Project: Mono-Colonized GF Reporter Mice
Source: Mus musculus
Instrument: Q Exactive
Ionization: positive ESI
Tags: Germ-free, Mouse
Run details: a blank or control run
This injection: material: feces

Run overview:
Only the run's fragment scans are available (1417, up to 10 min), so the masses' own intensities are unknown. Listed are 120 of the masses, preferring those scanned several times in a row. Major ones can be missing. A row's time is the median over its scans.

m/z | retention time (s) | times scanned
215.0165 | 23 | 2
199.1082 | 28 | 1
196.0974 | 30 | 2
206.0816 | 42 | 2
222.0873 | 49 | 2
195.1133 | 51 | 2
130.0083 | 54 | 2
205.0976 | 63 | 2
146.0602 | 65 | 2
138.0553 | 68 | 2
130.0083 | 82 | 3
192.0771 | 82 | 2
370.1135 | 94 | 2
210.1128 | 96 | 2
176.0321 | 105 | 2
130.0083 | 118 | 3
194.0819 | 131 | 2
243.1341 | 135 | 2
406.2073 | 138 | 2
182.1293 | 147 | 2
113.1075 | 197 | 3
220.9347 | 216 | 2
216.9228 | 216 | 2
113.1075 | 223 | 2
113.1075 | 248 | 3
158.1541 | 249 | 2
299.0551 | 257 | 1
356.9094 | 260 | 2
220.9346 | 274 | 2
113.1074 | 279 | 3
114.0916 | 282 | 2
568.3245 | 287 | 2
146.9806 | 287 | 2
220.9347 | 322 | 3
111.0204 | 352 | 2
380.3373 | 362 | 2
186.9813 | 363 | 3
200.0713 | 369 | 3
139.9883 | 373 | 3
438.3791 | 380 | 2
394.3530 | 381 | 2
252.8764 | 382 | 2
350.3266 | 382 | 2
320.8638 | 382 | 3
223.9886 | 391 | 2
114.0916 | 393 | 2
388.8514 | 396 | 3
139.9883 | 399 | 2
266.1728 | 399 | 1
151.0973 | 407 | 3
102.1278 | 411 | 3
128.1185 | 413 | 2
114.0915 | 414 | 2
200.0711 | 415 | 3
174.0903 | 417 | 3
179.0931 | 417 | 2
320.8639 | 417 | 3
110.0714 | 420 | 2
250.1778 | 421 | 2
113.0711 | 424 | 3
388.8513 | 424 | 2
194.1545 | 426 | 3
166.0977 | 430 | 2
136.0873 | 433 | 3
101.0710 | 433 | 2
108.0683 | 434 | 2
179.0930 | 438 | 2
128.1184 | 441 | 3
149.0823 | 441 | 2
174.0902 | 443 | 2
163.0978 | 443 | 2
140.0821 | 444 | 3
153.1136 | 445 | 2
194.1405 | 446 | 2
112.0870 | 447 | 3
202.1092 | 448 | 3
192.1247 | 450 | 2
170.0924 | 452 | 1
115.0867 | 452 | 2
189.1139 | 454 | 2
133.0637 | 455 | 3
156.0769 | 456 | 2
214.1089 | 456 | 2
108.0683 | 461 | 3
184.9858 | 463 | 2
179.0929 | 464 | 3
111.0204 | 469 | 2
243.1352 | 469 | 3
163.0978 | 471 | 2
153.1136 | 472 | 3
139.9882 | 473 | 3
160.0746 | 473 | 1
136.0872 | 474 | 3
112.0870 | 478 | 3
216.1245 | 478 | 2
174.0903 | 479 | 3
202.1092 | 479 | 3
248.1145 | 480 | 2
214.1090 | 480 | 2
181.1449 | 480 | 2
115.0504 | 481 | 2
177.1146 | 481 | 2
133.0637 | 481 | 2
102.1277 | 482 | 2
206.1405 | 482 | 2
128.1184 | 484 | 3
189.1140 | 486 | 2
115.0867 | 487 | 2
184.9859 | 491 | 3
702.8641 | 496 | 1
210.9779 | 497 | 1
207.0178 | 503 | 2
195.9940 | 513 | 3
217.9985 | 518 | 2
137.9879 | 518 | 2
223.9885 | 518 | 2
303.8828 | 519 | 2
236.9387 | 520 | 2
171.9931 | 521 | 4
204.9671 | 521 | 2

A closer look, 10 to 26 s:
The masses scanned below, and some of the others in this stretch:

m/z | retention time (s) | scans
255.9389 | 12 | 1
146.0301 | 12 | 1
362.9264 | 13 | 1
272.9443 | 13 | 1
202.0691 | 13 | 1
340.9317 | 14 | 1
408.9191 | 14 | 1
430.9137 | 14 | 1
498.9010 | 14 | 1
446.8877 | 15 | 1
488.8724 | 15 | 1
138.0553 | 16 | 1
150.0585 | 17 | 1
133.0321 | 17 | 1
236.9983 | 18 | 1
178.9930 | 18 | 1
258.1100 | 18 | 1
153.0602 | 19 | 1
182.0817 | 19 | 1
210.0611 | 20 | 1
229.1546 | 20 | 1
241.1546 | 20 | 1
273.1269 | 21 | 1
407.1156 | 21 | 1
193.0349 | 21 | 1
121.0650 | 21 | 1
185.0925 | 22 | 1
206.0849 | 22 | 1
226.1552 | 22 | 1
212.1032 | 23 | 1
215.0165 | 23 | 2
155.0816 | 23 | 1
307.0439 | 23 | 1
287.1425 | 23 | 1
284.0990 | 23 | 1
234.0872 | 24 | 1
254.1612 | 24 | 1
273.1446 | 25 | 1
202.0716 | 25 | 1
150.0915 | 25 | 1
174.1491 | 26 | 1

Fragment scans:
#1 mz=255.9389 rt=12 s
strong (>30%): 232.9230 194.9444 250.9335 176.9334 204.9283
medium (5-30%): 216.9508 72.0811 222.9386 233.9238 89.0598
Likely inorganic or metal-containing ion. (p = 0.80)

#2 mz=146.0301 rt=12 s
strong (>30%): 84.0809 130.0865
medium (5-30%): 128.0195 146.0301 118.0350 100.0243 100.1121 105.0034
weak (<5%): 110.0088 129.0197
Probably not a sample metabolite as such: magnesium adduct ion, MgC3H8NO4+. (p = 0.67)

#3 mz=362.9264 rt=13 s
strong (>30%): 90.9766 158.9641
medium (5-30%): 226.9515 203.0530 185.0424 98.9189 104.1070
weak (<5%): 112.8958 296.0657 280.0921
Likely salt cluster ion. (p = 0.94)

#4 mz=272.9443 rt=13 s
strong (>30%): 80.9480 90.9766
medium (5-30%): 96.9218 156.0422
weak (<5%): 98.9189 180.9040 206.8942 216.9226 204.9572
Likely inorganic or metal-containing ion. (p = 0.80)

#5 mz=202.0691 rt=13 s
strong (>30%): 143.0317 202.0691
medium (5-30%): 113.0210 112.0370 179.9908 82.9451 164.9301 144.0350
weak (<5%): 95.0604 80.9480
C6H13NNaO5+; most likely C6H13NO5 as [M+Na]+. No structure assigned. (p = 0.96). Class: Organooxygen compounds.
Peak formulas, by exact mass: 112.0370: C3H7NNaO2+; 113.0210: C3H6NaO3+; 143.0317: C4H8NaO4+; 202.0691: C6H13NNaO5+ (precursor)

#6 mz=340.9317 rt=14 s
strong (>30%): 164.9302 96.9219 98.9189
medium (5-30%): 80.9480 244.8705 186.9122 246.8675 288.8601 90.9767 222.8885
Likely inorganic or metal-containing ion. (p = 0.80)

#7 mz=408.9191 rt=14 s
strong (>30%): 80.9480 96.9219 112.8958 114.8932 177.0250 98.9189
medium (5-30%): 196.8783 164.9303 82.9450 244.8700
Likely inorganic or metal-containing ion. (p = 0.80)

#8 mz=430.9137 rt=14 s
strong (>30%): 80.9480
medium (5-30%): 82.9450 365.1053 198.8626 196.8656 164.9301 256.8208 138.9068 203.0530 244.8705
Likely salt cluster ion. (p = 0.80)

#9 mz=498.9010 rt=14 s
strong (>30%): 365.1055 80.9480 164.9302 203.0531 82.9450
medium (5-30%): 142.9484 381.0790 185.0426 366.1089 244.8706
Likely salt cluster ion. (p = 0.80)

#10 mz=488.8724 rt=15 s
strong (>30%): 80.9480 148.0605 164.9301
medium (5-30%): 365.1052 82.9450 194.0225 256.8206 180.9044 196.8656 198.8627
Likely inorganic or metal-containing ion. This scan alone may not settle the call. (p = 0.74)

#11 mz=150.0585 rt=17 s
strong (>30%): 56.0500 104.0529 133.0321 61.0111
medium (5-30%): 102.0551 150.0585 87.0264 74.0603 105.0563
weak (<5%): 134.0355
Level 2: Methionine | C5H11NO2S | [M+H]+ | O=C(O)C(N)CCSC. Compound class: Organic acids and derivatives / Carboxylic acids and derivatives.
Peak formulas, by exact mass: 56.0500: C3H6N+; 61.0111: C2H5S+; 74.0603: C3H8NO+; 87.0264: C4H7S+; 102.0551: C4H8NO2+; 104.0529: C4H10NS+; 133.0321: C5H9O2S+; 150.0585: C5H12NO2S+ (precursor)

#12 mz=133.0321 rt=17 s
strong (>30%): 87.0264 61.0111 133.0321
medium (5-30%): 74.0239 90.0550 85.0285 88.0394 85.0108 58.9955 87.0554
Comes out with scan 11, and the two masses fit one molecule, C5H11NO2S, as [M+H]+ there and [M+H-NH3]+ here. The ion is then C5H9O2S+.
Peak formulas, by exact mass: 58.9955: C2H3S+; 61.0111: C2H5S+; 85.0108: C4H5S+; 85.0285: C4H5O2+; 87.0264: C4H7S+; 133.0321: C5H9O2S+ (precursor)
Chance of each structure for C5H8O2S [M+H]+: 3-methylsulfanyloxolan-2-one, CSC1CCOC1=O 42%; other 58%

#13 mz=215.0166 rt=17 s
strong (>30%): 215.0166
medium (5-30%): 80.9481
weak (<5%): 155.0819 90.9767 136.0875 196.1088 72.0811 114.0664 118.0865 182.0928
No formula scored well. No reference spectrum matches.

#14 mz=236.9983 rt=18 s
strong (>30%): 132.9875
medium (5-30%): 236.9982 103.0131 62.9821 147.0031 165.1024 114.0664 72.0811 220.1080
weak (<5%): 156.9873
No formula scored well. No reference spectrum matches.

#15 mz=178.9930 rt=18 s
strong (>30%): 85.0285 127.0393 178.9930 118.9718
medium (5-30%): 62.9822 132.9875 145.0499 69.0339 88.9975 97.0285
Precursor loses CH2O2 to 132.9875, C2H4O2 to 118.9718. No formula scored well. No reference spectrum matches.

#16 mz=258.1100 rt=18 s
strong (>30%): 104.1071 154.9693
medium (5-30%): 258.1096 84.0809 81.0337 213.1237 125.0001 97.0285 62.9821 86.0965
Composition C8H21NO6P+; not identified further. (p = 1.00). Class: Glycerophospholipids.
Peak formulas, by exact mass: 81.0337: C5H5O+; 84.0809: C5H10N+; 86.0965: C5H12N+; 97.0285: C5H5O2+; 104.1071: C5H14NO+; 125.0001: C2H6O4P+; 258.1096: C8H21NO6P+ (precursor)

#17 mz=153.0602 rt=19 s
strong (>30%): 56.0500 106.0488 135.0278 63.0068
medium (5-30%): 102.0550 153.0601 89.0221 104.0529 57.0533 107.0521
Tentative composition C5H6N5O+. The selected precursor is its M+1 isotope peak.

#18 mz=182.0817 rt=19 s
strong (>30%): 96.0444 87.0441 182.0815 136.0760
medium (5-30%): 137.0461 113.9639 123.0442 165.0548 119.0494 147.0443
Composition C9H12NO3+; not identified further. (p = 1.00).
Peak formulas, by exact mass: 87.0441: C4H7O2+; 96.0444: C5H6NO+; 119.0494: C8H7O+; 123.0442: C7H7O2+; 136.0760: C8H10NO+; 147.0443: C9H7O2+; 165.0548: C9H9O3+; 182.0815: C9H12NO3+ (precursor)

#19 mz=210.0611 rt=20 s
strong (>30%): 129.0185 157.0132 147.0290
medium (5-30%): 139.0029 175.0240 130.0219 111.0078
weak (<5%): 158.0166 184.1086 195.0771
Putatively Citric acid (C6H8O7, [M+NH4]+): O=C(O)CC(O)(CC(=O)O)C(=O)O. Belongs to Organic acids and derivatives / Carboxylic acids and derivatives.
Peak formulas, by exact mass: 111.0078: C5H3O3+; 129.0185: C5H5O4+; 147.0290: C5H7O5+; 157.0132: C6H5O5+; 175.0240: C6H7O6+

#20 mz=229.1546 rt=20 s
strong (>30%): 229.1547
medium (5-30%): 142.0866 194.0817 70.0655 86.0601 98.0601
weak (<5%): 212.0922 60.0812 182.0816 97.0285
[M]+ of C11H21N2O3, probably Tmap, CC(C(=O)N1CCCC1C(=O)[O-])[N+](C)(C)C. (p = 0.77).
Peak formulas, by exact mass: 60.0812: C3H10N+ protonated trimethylamine; 70.0655: C4H8N+ pyrrolinium (proline/pyrrolidine immonium); 86.0601: C4H8NO+; 97.0285: C5H5O2+; 98.0601: C5H8NO+; 142.0866: C7H12NO2+; 229.1547: C11H21N2O3+ (precursor)
Chance of each structure for C11H20N2O3 [M]+: Tmap, CC(C(=O)N1CCCC1C(=O)[O-])[N+](C)(C)C 77%; other 23%

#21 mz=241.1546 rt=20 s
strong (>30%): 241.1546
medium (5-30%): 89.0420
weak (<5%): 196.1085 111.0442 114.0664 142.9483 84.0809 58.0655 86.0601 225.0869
Tentative composition C12H21N2O3+. This scan alone may not settle the call.

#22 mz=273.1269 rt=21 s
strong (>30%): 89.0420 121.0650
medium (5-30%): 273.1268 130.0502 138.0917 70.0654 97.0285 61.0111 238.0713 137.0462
C12H21N2O3S+; most likely C12H20N2O3S as [M+H]+. No structure assigned. (p = 0.73).
Peak formulas, by exact mass: 61.0111: C2H5S+; 70.0654: C4H8N+; 89.0420: C4H9S+; 97.0285: C5H5O2+; 121.0650: C8H9O+; 130.0502: C5H8NO3+; 138.0917: C8H12NO+; 273.1268: C12H21N2O3S+ (precursor)

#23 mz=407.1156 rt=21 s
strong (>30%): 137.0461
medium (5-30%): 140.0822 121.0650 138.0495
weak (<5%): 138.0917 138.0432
Tentative composition C14H24NaO12+. This ion alone may not settle the call. Some main peaks are unassigned, so the spectrum may be mixed.

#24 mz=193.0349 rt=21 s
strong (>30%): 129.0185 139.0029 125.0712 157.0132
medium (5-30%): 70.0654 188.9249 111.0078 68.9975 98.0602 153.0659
Appears at about the same time as scan 19, and together they fit one molecule, C6H8O7, as [M+NH4]+ there and [M+H]+ here. Without that clue: Precursor loses 2 H2O to 157.0132, 3 H2O to 139.0029, CH2O2 + H2O to 129.0185. No formula scored well. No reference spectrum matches.

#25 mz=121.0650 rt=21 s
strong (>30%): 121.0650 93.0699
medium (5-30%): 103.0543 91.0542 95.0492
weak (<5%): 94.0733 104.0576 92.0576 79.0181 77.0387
Composition C8H9O+; not identified further. (p = 1.00).
Peak formulas, by exact mass: 91.0542: C7H7+; 93.0699: C7H9+; 95.0492: C6H7O+; 103.0543: C8H7+; 121.0650: C8H9O+ (precursor)

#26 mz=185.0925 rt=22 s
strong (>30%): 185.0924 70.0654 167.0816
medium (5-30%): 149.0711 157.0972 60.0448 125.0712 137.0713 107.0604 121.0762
Composition C8H13N2O3+; not identified further. (p = 1.00).
Peak formulas, by exact mass: 60.0448: C2H6NO+; 70.0654: C4H8N+; 107.0604: C6H7N2+; 121.0762: C7H9N2+; 125.0712: C6H9N2O+; 137.0713: C7H9N2O+; 149.0711: C8H9N2O+; 157.0972: C7H13N2O2+; 167.0816: C8H11N2O2+; 185.0924: C8H13N2O3+ (precursor)

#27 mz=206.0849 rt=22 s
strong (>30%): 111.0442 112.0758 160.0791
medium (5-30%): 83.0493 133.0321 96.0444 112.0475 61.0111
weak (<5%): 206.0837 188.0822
C8H16NO3S+; most likely C8H15NO3S as [M+H]+. No structure assigned. (p = 0.98). Class: Carboxylic acids and derivatives.
Peak formulas, by exact mass: 61.0111: C2H5S+; 83.0493: C5H7O+; 96.0444: C5H6NO+; 111.0442: C6H7O2+; 112.0758: C6H10NO+; 133.0321: C5H9O2S+; 160.0791: C7H14NOS+; 206.0837: C8H16NO3S+ (precursor)

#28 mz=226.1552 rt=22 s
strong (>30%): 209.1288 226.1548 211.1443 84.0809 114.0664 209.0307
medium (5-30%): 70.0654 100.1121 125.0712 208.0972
C11H20N3O2+; most likely C11H19N3O2 as [M+H]+. No structure assigned. (p = 0.72).
Peak formulas, by exact mass: 70.0654: C4H8N+; 84.0809: C5H10N+; 100.1121: C6H14N+; 114.0664: C4H8N3O+; 125.0712: C6H9N2O+; 209.1288: C11H17N2O2+; 226.1548: C11H20N3O2+ (precursor)
Chance of each structure for C11H19N3O2 [M+H]+: NCCCCC1NC(=O)C2CCCN2C1=O 32%; other 68%

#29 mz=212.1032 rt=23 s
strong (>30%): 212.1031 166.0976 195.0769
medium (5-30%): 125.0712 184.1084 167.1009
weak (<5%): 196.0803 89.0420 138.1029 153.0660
C9H14N3O3+; most likely C9H13N3O3 as [M+H]+. No structure assigned. (p = 0.70). Class: Carboxylic acids and derivatives.
Peak formulas, by exact mass: 125.0712: C6H9N2O+; 138.1029: C7H12N3+; 153.0660: C7H9N2O2+; 166.0976: C8H12N3O+; 184.1084: C8H14N3O2+; 195.0769: C9H11N2O3+; 212.1031: C9H14N3O3+ (precursor)

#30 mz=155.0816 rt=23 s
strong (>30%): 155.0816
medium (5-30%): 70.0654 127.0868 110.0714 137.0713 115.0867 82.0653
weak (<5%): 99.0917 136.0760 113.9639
[M+H]+ of C7H10N2O2; probably Cyclo-prolylglycine, O=C1NCC(=O)N2CCCC12 or a near isomer. (p = 0.83). Class: Carboxylic acids and derivatives.
Peak formulas, by exact mass: 70.0654: C4H8N+; 82.0653: C5H8N+; 99.0917: C5H11N2+; 127.0868: C6H11N2O+; 137.0713: C7H9N2O+; 155.0816: C7H11N2O2+ (precursor)

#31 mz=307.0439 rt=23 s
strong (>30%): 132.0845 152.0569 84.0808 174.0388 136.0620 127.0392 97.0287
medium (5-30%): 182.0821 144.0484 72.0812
Tentative composition C10H12KN4O5+. This ion alone may not settle the call. (p = 0.51).
Peak formulas, by exact mass: 72.0812: C4H10N+; 84.0808: C5H10N+; 97.0287: C5H5O2+; 174.0388: C4H6N4O4+•; 182.0821: C9H12NO3+

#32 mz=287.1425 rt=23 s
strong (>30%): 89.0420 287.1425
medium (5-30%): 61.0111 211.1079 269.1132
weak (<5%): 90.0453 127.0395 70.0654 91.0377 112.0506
Tentative composition C13H23N2O3S+. (p = 0.66).
Peak formulas, by exact mass: 61.0111: C2H5S+; 89.0420: C4H9S+; 211.1079: C10H15N2O3+; 287.1425: C13H23N2O3S+ (precursor)

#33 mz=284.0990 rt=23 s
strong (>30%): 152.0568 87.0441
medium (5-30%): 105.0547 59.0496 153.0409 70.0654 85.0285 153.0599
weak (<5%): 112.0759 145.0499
Tentatively Guanosine, Nc1nc2c(ncn2C2OC(CO)C(O)C2O)c(=O)[nH]1 or a related isomer (C10H13N5O5, [M+H]+). (p = 0.53). Class: Purine nucleosides.
Peak formulas, by exact mass: 59.0496: C3H7O+; 70.0654: C4H8N+; 85.0285: C4H5O2+; 87.0441: C4H7O2+; 105.0547: C4H9O3+; 112.0759: C6H10NO+; 145.0499: C6H9O4+; 152.0568: C5H6N5O+; 153.0409: C5H5N4O2+
Chance of each structure for C10H13N5O5 [M+H]+: Guanosine, Nc1nc2c(ncn2C2OC(CO)C(O)C2O)c(=O)[nH]1 15%; O=c1[nH]c(NC2OCC(O)C(O)C2O)nc2nc[nH]c12 4%; Crotonoside, Nc1nc(O)nc2c1ncn2C1OC(CO)C(O)C1O 3%; other 78%

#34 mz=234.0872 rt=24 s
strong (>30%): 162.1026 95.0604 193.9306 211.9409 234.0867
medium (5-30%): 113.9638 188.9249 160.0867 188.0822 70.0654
C11H12N3O3+; most likely C11H11N3O3 as [M+H]+. No structure assigned. (p = 0.73).
Peak formulas, by exact mass: 70.0654: C4H8N+; 95.0604: C5H7N2+; 160.0867: C9H10N3+; 162.1026: C9H12N3+; 188.0822: C10H10N3O+; 234.0867: C11H12N3O3+ (precursor)

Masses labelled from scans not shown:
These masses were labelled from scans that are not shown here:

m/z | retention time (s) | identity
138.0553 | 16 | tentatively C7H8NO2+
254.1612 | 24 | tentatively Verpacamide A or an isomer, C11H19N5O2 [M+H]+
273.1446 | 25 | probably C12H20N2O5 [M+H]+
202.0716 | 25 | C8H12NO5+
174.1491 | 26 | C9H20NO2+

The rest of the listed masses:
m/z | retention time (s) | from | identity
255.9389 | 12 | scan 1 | probably an inorganic or metal-containing ion
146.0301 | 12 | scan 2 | probably a magnesium adduct ion
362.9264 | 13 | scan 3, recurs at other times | probably a salt cluster ion (perhaps background, or a peak's tail)
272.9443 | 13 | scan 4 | probably an inorganic or metal-containing ion
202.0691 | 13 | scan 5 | probably C6H13NO5 [M+Na]+
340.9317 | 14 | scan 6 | probably an inorganic or metal-containing ion
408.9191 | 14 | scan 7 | probably an inorganic or metal-containing ion
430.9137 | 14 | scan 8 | probably a salt cluster ion
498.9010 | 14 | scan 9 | probably a salt cluster ion
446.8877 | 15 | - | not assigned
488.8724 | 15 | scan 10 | probably an inorganic or metal-containing ion
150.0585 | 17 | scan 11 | putatively Methionine, C5H11NO2S [M+H]+
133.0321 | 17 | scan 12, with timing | probably [M+H-NH3]+ of the molecule that gives 150.0585 (putatively Methionine)
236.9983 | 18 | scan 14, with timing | probably [M+2Na-H]+ of the molecule that gives 210.0611 (putatively Citric acid)
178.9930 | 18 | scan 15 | not assigned
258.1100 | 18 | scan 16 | C8H21NO6P+
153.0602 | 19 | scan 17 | perhaps an isotope peak of C5H6N5O+
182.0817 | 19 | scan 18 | C9H12NO3+
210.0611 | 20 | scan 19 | putatively Citric acid, C6H8O7 [M+NH4]+
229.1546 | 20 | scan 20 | likely Tmap, C11H21N2O3 [M]+
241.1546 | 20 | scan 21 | tentatively C12H21N2O3+
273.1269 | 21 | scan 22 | probably C12H20N2O3S [M+H]+
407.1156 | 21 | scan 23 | tentatively C14H24NaO12+ (the spectrum may be mixed)
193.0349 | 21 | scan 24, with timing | probably [M+H]+ of the molecule that gives 210.0611 (putatively Citric acid)
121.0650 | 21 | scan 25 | C8H9O+
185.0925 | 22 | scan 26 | C8H13N2O3+
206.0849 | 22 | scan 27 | probably C8H15NO3S [M+H]+
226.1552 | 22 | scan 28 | probably C11H19N3O2 [M+H]+
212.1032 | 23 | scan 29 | probably C9H13N3O3 [M+H]+
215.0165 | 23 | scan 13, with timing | probably [M+Na]+ of the molecule that gives 210.0611 (putatively Citric acid)
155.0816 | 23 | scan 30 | likely Cyclo-prolylglycine or an isomer, C7H10N2O2 [M+H]+
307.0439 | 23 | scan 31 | tentatively C10H12KN4O5+
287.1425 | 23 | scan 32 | tentatively C13H23N2O3S+
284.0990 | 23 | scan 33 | tentatively Guanosine or an isomer, C10H13N5O5 [M+H]+
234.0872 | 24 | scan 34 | probably C11H11N3O3 [M+H]+
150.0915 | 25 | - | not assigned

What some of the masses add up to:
- At 17 s, 2 masses probably come from one molecule, putatively Methionine (C5H11NO2S): 150.0585 [M+H]+ and 133.0321 [M+H-NH3]+.
- At 20 s, 4 masses probably come from one molecule, putatively Citric acid (C6H8O7): 210.0611 [M+NH4]+, 193.0349 [M+H]+, 215.0165 [M+Na]+ and 236.9983 [M+2Na-H]+.